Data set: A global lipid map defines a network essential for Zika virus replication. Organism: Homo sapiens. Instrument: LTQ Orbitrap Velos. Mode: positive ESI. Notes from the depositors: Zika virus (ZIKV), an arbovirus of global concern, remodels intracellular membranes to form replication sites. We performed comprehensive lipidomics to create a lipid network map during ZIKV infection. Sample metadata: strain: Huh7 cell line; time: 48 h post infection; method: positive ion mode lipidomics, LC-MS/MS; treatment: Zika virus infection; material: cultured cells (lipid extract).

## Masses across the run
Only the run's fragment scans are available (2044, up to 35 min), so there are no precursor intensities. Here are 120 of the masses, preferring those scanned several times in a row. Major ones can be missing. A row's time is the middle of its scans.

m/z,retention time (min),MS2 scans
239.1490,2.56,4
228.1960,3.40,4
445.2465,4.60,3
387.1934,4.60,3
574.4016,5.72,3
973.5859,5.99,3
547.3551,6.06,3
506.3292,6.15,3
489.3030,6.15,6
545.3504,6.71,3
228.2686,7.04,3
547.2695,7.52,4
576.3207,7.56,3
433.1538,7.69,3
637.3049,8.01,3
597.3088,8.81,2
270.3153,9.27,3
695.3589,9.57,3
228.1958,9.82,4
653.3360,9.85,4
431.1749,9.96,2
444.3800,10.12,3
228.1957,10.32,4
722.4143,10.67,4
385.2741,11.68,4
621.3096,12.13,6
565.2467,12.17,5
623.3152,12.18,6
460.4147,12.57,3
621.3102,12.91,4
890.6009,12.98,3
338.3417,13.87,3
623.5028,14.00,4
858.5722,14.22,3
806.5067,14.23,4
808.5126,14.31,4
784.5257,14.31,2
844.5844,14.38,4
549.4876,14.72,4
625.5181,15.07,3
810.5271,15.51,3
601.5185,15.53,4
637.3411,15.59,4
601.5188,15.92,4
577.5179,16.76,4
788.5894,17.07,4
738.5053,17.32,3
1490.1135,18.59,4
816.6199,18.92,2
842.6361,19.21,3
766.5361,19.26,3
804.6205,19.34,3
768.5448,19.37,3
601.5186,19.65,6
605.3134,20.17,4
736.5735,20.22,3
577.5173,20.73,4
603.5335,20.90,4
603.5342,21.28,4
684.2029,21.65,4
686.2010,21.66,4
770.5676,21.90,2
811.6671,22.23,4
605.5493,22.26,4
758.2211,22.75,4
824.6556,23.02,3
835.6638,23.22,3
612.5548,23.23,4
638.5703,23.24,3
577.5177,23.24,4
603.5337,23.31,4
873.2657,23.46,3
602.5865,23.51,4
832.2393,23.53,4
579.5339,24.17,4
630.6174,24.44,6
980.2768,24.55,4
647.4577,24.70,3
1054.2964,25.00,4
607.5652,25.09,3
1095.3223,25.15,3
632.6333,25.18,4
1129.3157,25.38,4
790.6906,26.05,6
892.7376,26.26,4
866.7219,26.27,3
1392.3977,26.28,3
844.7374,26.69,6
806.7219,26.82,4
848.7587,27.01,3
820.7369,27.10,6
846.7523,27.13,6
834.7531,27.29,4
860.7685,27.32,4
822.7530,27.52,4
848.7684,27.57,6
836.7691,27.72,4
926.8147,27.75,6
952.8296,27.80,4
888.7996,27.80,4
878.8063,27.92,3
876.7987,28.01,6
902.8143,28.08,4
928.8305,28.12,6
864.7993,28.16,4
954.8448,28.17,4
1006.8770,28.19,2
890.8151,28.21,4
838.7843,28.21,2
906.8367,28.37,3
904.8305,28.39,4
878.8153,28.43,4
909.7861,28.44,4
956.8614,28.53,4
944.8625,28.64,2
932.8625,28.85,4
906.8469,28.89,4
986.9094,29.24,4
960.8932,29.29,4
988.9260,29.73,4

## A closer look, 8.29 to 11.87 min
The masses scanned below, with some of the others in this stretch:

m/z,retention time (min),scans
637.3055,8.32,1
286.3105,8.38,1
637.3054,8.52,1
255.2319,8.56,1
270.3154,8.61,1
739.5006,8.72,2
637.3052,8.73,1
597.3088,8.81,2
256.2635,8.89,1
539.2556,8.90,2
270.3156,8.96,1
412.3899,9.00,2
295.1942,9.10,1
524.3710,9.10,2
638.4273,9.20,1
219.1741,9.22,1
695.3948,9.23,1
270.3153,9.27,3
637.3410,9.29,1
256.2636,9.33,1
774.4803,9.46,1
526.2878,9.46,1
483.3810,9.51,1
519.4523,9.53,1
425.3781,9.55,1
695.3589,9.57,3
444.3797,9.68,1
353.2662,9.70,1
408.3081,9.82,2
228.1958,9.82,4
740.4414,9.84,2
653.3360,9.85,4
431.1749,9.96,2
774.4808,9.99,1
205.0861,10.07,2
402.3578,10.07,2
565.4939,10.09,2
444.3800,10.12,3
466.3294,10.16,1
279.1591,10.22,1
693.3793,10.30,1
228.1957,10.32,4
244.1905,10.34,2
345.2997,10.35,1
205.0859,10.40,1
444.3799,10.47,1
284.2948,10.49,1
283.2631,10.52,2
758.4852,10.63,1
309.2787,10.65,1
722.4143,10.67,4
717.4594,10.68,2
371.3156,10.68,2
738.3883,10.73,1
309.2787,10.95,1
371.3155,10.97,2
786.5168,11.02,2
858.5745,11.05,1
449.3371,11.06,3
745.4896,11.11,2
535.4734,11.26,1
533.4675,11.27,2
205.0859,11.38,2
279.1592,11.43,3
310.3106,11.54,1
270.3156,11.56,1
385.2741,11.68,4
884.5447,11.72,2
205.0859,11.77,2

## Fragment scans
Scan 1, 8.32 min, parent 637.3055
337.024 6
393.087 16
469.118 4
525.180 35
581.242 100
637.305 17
C29H49O15+ fits the precursor's mass; [M+H]+ of C29H48O15. Structure not assigned.
Peaks: m/z 637.305 C29H49O15+ (precursor) | m/z 581.242 C25H41O15+ loss of C4H8 | m/z 525.180 C21H33O15+ | m/z 393.087 C11H21O15+

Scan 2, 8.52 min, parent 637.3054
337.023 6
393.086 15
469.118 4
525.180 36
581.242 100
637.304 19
C29H49O15+ fits the precursor's mass; [M+H]+ of C29H48O15. Structure not assigned.
Peaks: m/z 637.304 C29H49O15+ (precursor) | m/z 581.242 C25H41O15+ loss of C4H8 | m/z 525.180 C21H33O15+ | m/z 393.086 C11H21O15+

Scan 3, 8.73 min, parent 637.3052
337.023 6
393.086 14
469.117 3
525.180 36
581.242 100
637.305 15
Formula C29H48O15 ([M+H]+), rings plus double bonds: 6. No structure assigned.
Peaks: m/z 637.305 C29H49O15+ (precursor) | m/z 581.242 C25H41O15+ loss of C4H8 | m/z 525.180 C21H33O15+ | m/z 393.086 C11H21O15+

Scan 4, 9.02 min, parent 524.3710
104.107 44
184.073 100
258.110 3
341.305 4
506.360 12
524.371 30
Lipid: LPC 18:0 (C26H54NO7P, [M+H]+).
Peaks: m/z 524.371 C26H55NO7P+ (precursor) | m/z 506.360 C26H53NO6P+ loss of H2O | m/z 184.073 C5H15NO4P+ | m/z 104.107 C5H14NO+

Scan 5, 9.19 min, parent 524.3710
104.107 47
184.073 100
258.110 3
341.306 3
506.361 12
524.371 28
Lipid: LPC 18:0 (C26H54NO7P, [M+H]+). The spectrum gives chain length, not branching or attachment site.
Peaks: m/z 524.371 C26H55NO7P+ (precursor) | m/z 506.361 C26H53NO6P+ loss of H2O | m/z 184.073 C5H15NO4P+ | m/z 104.107 C5H14NO+

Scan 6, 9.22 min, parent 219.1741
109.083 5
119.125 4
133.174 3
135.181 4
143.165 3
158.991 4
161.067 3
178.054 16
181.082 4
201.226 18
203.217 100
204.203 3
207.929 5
Best ion formula, uncertain: C15H23O+. A better scan would help confirm this. Much of the strong signal is not assigned to this ion.

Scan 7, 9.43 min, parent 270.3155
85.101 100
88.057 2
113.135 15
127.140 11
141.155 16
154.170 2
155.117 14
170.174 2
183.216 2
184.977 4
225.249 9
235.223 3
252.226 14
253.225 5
The ion is C18H40N+. Estimated probability 0.94.
Peaks: m/z 85.101 C6H13+

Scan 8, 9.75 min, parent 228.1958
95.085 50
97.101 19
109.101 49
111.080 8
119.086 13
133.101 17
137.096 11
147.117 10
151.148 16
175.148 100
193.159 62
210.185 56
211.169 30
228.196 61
The ion is C13H26NO2+. Estimated probability 1.00. Likely class: Fatty Acyls.
Peaks: m/z 228.196 C13H26NO2+ (precursor) | m/z 211.169 C13H23O2+ loss of NH3 | m/z 210.185 C13H24NO+ loss of H2O | m/z 193.159 C13H21O+ loss of H2O + NH3 | m/z 175.148 C13H19+ loss of 2 H2O + NH3 | m/z 151.148 C11H19+ loss of C2H7NO2 | m/z 147.117 C11H15+ | m/z 133.101 C10H13+ | m/z 119.086 C9H11+ | m/z 111.080 C7H11O+ | m/z 109.101 C8H13+ | m/z 97.101 C7H13+ | m/z 95.085 C7H11+

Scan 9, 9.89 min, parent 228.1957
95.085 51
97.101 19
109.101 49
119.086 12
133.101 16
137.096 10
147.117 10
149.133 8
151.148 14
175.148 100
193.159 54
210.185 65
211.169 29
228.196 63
The ion is C13H26NO2+. Estimated probability 1.00. Likely class: Fatty Acyls.
Peaks: m/z 228.196 C13H26NO2+ (precursor) | m/z 211.169 C13H23O2+ loss of NH3 | m/z 210.185 C13H24NO+ loss of H2O | m/z 193.159 C13H21O+ loss of H2O + NH3 | m/z 175.148 C13H19+ loss of 2 H2O + NH3 | m/z 151.148 C11H19+ loss of C2H7NO2 | m/z 149.133 C11H17+ | m/z 147.117 C11H15+ | m/z 133.101 C10H13+ | m/z 119.086 C9H11+ | m/z 109.101 C8H13+ | m/z 97.101 C7H13+ | m/z 95.085 C7H11+

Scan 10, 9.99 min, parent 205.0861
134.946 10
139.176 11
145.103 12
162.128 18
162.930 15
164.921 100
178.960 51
Reads as inorganic or metal-containing ion. Estimated probability 0.80.

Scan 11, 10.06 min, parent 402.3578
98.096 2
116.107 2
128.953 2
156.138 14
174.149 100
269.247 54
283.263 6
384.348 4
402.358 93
C23H48NO4+; most likely C23H47NO4 as [M+H]+. No structure assigned. Estimated probability 0.98.
Peaks: m/z 402.358 C23H48NO4+ (precursor) | m/z 384.348 C23H46NO3+ loss of H2O | m/z 283.263 C18H35O2+ | m/z 269.247 C17H33O2+ | m/z 174.149 C9H20NO2+ | m/z 156.138 C9H18NO+

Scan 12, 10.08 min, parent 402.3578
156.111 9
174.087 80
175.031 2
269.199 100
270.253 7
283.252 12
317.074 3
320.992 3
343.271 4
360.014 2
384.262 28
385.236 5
The ion is C23H48NO4+. A better scan would help confirm this. Much of the strong signal is not assigned to this ion.

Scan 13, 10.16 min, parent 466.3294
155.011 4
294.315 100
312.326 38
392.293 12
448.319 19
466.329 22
C23H49NO6P+; most likely C23H48NO6P as [M+H]+. No structure assigned. Estimated probability 0.98. Likely class: Glycerophospholipids.
Peaks: m/z 466.329 C23H49NO6P+ (precursor) | m/z 448.319 C23H47NO5P+ loss of H2O | m/z 392.293 C20H43NO4P+ loss of C3H6O2 | m/z 312.326 C20H42NO+ | m/z 294.315 C20H40N+ | m/z 155.011 C3H8O5P+

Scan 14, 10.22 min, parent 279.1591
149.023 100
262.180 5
C16H23O4+; most likely C16H22O4 as [M+H]+. No structure assigned. Estimated probability 0.98.
Peaks: m/z 149.023 C8H5O3+

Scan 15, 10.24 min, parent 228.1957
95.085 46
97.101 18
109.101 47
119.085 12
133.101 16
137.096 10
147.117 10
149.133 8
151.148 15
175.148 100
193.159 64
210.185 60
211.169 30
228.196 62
The ion is C13H26NO2+. Estimated probability 1.00.
Peaks: m/z 228.196 C13H26NO2+ (precursor) | m/z 211.169 C13H23O2+ loss of NH3 | m/z 210.185 C13H24NO+ loss of H2O | m/z 193.159 C13H21O+ loss of H2O + NH3 | m/z 175.148 C13H19+ loss of 2 H2O + NH3 | m/z 151.148 C11H19+ loss of C2H7NO2 | m/z 149.133 C11H17+ | m/z 147.117 C11H15+ | m/z 133.101 C10H13+ | m/z 119.085 C9H11+ | m/z 109.101 C8H13+ | m/z 97.101 C7H13+ | m/z 95.085 C7H11+

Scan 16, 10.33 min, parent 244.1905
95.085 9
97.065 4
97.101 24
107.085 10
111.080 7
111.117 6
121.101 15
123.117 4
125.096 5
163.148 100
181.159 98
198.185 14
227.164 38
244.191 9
The ion is C13H26NO3+. Estimated probability 1.00.
Peaks: m/z 244.191 C13H26NO3+ (precursor) | m/z 227.164 C13H23O3+ loss of NH3 | m/z 198.185 C12H24NO+ loss of CH2O2 | m/z 181.159 C12H21O+ loss of CH5NO2 | m/z 163.148 C12H19+ | m/z 125.096 C8H13O+ | m/z 121.101 C9H13+ | m/z 111.117 C8H15+ | m/z 111.080 C7H11O+ | m/z 107.085 C8H11+ | m/z 97.101 C7H13+ | m/z 95.085 C7H11+

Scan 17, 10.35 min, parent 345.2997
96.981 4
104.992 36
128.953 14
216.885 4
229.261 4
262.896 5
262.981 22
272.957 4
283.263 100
Likely 2-(2-hydroxyethoxy)ethyl hexadecanoate, CCCCCCCCCCCCCCCC(=O)OCCOCCO or a close isomer (C20H40O4, [M+H]+). Estimated probability 0.73. Likely class: Fatty Acyls.
Peaks: m/z 283.263 C18H35O2+ loss of C2H6O2

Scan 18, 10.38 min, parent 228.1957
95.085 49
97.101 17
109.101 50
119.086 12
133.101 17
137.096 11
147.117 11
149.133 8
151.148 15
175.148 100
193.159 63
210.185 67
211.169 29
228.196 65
The ion is C13H26NO2+. Estimated probability 1.00. Likely class: Fatty Acyls.
Peaks: m/z 228.196 C13H26NO2+ (precursor) | m/z 211.169 C13H23O2+ loss of NH3 | m/z 210.185 C13H24NO+ loss of H2O | m/z 193.159 C13H21O+ loss of H2O + NH3 | m/z 175.148 C13H19+ loss of 2 H2O + NH3 | m/z 151.148 C11H19+ loss of C2H7NO2 | m/z 149.133 C11H17+ | m/z 147.117 C11H15+ | m/z 133.101 C10H13+ | m/z 119.086 C9H11+ | m/z 109.101 C8H13+ | m/z 97.101 C7H13+ | m/z 95.085 C7H11+

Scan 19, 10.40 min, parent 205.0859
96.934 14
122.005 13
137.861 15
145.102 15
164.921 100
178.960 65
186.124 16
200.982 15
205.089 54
Reads as inorganic or metal-containing ion. A better scan would help confirm this. Estimated probability 0.78.

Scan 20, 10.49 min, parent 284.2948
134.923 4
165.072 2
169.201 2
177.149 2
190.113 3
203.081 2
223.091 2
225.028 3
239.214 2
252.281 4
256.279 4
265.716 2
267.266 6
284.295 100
Best ion formula, uncertain: C18H38NO+.

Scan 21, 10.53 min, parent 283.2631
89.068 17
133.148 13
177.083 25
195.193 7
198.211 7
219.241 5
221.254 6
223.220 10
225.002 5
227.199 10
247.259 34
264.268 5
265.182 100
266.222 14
Best ion formula, uncertain: C18H35O2+. A better scan would help confirm this. Much of the strong signal is not assigned to this ion.

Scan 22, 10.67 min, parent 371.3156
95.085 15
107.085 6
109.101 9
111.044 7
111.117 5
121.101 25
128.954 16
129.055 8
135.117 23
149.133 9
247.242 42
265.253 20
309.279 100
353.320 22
C22H43O4+; most likely C22H42O4 as [M+H]+. No structure assigned. Estimated probability 0.98.
Chance of each structure for C22H42O4 [M+H]+: 48% 2-(2-hydroxyethoxy)ethyl (Z)-octadec-9-enoate, CCCCCCCCC=CCCCCCCCC(=O)OCCOCCO | 52% something else
Peaks: m/z 309.279 C20H37O2+ loss of C2H6O2 | m/z 265.253 C18H33O+ | m/z 149.133 C11H17+ | m/z 135.117 C10H15+ | m/z 129.055 C6H9O3+ | m/z 121.101 C9H13+ | m/z 111.117 C8H15+ | m/z 111.044 C6H7O2+ | m/z 109.101 C8H13+ | m/z 107.085 C8H11+ | m/z 95.085 C7H11+

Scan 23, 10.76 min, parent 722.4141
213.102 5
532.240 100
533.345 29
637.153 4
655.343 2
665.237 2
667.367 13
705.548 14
Tentatively Antioxidant TH-1790, Cc1cc(C(C)(C)C)c(O)c(C)c1Cn1c(=O)n(Cc2c(C)cc(C(C)(C)C)c(O)c2C)c(=O)n(Cc2c(C)cc(C(C)(C)C)c(O)c2C)c1=O (C42H57N3O6, [M+Na]+). Estimated probability 0.53. Likely class: Benzene and substituted derivatives. A better scan would help confirm this.
Chance of each structure for C42H57N3O6 [M+Na]+: 53% Antioxidant TH-1790, Cc1cc(C(C)(C)C)c(O)c(C)c1Cn1c(=O)n(Cc2c(C)cc(C(C)(C)C)c(O)c2C)c(=O)n(Cc2c(C)cc(C(C)(C)C)c(O)c2C)c1=O | 3% CCc1cc(Cn2c(=O)n(Cc3cc(CC)c(O)c(C(C)(C)C)c3)c(=O)n(Cc3cc(CC)c(O)c(C(C)(C)C)c3)c2=O)cc(C(C)(C)C)c1O | 3% CC(C)c1cc(Cn2c(=O)n(Cc3cc(C(C)C)c(O)c(C(C)C)c3)c(=O)n(Cc3cc(C(C)C)c(O)c(C(C)C)c3)c2=O)cc(C(C)C)c1O | 41% something else
Peaks: m/z 532.240 C28H35N3NaO6+ | m/z 213.102 C13H13N2O+

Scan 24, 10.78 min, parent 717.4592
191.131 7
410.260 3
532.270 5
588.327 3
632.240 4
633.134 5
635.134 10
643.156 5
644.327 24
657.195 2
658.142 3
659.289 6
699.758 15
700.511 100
Elutes with scan 23, and the two masses fit one molecule, C42H57N3O6, as [M+Na]+ there and [M+NH4]+ here. The ion is then C42H61N4O6+.

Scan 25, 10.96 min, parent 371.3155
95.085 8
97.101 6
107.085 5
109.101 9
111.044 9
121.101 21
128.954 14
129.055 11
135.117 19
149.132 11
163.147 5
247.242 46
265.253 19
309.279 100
C22H43O4+; most likely C22H42O4 as [M+H]+. No structure assigned. Estimated probability 0.98.
Chance of each structure for C22H42O4 [M+H]+: 48% 2-(2-hydroxyethoxy)ethyl (Z)-octadec-9-enoate, CCCCCCCCC=CCCCCCCCC(=O)OCCOCCO | 52% something else
Peaks: m/z 309.279 C20H37O2+ loss of C2H6O2 | m/z 265.253 C18H33O+ | m/z 163.147 C12H19+ | m/z 149.132 C11H17+ | m/z 135.117 C10H15+ | m/z 129.055 C6H9O3+ | m/z 121.101 C9H13+ | m/z 111.044 C6H7O2+ | m/z 109.101 C8H13+ | m/z 107.085 C8H11+ | m/z 97.101 C7H13+ | m/z 95.085 C7H11+

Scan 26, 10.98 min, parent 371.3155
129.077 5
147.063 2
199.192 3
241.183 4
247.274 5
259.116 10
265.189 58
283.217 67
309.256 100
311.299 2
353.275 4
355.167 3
The ion is C22H43O4+. A better scan would help confirm this. Much of the strong signal is not assigned to this ion.

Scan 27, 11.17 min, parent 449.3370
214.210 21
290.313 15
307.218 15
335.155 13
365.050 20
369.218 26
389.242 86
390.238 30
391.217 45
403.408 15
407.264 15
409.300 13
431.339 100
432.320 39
Best ion formula, uncertain: C26H45N2O4+. A better scan would help confirm this. Much of the strong signal is not assigned to this ion.

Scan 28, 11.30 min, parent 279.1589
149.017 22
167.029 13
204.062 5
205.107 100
The ion is C16H23O4+. A better scan would help confirm this. Much of the strong signal is not assigned to this ion.

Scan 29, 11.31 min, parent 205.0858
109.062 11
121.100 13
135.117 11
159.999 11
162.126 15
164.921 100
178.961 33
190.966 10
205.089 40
Reads as inorganic or metal-containing ion. A better scan would help confirm this. Estimated probability 0.78.

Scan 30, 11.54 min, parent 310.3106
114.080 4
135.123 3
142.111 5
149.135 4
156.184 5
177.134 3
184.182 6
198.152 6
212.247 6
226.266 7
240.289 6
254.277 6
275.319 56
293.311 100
Best ion formula, uncertain: C20H40NO+. A better scan would help confirm this. Much of the strong signal is not assigned to this ion.

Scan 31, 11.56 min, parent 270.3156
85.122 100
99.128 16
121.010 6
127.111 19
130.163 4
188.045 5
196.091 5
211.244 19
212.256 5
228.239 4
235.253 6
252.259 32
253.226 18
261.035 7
Best ion formula, uncertain: C18H40N+. A better scan would help confirm this.

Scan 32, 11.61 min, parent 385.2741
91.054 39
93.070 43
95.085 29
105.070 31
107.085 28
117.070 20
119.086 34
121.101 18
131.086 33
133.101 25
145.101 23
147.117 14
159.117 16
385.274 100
The ion is C25H37O3+. Estimated probability 1.00.
Peaks: m/z 385.274 C25H37O3+ (precursor) | m/z 159.117 C12H15+ | m/z 147.117 C11H15+ | m/z 145.101 C11H13+ | m/z 133.101 C10H13+ | m/z 131.086 C10H11+ | m/z 121.101 C9H13+ | m/z 119.086 C9H11+ | m/z 117.070 C9H9+ | m/z 107.085 C8H11+ | m/z 105.070 C8H9+ | m/z 95.085 C7H11+ | m/z 93.070 C7H9+ | m/z 91.054 C7H7+

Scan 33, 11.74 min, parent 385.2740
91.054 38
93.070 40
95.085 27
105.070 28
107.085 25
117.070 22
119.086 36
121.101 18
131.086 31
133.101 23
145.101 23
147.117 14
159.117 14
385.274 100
The ion is C25H37O3+. Estimated probability 1.00.
Peaks: m/z 385.274 C25H37O3+ (precursor) | m/z 159.117 C12H15+ | m/z 147.117 C11H15+ | m/z 145.101 C11H13+ | m/z 133.101 C10H13+ | m/z 131.086 C10H11+ | m/z 121.101 C9H13+ | m/z 119.086 C9H11+ | m/z 117.070 C9H9+ | m/z 107.085 C8H11+ | m/z 105.070 C8H9+ | m/z 95.085 C7H11+ | m/z 93.070 C7H9+ | m/z 91.054 C7H7+

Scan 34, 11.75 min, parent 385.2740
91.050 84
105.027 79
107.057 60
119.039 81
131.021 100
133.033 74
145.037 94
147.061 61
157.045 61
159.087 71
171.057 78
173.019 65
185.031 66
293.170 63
The ion is C25H37O3+. A better scan would help confirm this. Much of the strong signal is not assigned to this ion.

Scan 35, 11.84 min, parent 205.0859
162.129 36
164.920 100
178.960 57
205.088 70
Reads as inorganic or metal-containing ion. A better scan would help confirm this. Estimated probability 0.78.

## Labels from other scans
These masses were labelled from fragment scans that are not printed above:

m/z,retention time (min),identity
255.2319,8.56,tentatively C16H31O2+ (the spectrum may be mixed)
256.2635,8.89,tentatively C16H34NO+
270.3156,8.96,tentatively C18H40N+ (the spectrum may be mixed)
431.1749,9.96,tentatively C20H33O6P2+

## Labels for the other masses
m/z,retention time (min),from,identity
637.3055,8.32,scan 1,probably C29H48O15 [M+H]+
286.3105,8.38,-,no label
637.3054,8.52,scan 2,probably C29H48O15 [M+H]+
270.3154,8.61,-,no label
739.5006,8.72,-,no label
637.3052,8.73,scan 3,probably C29H48O15 [M+H]+
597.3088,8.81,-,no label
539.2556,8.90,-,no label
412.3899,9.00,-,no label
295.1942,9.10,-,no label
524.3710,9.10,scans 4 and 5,"LPC 18:0, C26H54NO7P [M+H]+"
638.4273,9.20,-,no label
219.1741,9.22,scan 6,tentatively C15H23O+ (the spectrum may be mixed)
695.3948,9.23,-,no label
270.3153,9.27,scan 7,C18H40N+
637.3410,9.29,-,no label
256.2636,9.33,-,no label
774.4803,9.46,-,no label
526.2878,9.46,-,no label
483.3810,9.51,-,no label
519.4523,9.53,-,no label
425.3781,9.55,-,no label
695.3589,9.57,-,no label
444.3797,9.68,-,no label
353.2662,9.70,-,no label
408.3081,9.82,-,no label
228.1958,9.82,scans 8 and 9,C13H26NO2+
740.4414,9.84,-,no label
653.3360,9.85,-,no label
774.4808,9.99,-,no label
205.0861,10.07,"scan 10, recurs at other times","probably an inorganic or metal-containing ion (perhaps background, or a peak's tail)"
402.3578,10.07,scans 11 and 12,probably C23H47NO4 [M+H]+
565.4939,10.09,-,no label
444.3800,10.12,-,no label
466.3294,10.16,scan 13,probably C23H48NO6P [M+H]+
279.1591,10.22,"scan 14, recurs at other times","probably C16H22O4 [M+H]+ (perhaps background, or a peak's tail)"
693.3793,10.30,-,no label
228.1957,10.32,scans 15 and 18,C13H26NO2+
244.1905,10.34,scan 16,C13H26NO3+
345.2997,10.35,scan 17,"likely 2-(2-hydroxyethoxy)ethyl hexadecanoate or an isomer, C20H40O4 [M+H]+, usually a lab contaminant"
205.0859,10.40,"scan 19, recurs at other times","probably an inorganic or metal-containing ion (perhaps background, or a peak's tail)"
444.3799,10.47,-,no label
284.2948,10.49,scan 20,tentatively C18H38NO+
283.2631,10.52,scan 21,tentatively C18H35O2+ (the spectrum may be mixed)
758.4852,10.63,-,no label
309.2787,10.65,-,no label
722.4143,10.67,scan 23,"tentatively Antioxidant TH-1790, C42H57N3O6 [M+Na]+, usually a lab contaminant"
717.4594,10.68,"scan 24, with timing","probably [M+NH4]+ of the molecule that gives 722.4143 (tentatively Antioxidant TH-1790), usually a lab contaminant"
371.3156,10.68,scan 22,probably C22H42O4 [M+H]+
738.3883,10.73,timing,"probably [M+K]+ of the molecule that gives 722.4143 (tentatively Antioxidant TH-1790), usually a lab contaminant"
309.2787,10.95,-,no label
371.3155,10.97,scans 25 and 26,probably C22H42O4 [M+H]+
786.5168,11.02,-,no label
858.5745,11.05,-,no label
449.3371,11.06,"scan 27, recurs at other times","tentatively C26H45N2O4+ (the spectrum may be mixed) (perhaps background, or a peak's tail)"
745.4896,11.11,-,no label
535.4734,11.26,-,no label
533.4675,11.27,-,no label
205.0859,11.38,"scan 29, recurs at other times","probably an inorganic or metal-containing ion (perhaps background, or a peak's tail)"
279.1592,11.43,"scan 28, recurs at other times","probably C16H23O4+ (the spectrum may be mixed) (perhaps background, or a peak's tail)"
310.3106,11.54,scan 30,tentatively C20H40NO+ (the spectrum may be mixed)
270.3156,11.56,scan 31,tentatively C18H40N+
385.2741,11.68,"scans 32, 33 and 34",C25H37O3+
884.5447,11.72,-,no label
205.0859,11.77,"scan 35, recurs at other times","probably an inorganic or metal-containing ion (perhaps background, or a peak's tail)"

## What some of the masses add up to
- At 10.67 min, 3 masses probably come from one molecule, tentatively Antioxidant TH-1790 (C42H57N3O6), usually a lab contaminant: 722.4143 [M+Na]+, 717.4594 [M+NH4]+ and 738.3883 [M+K]+.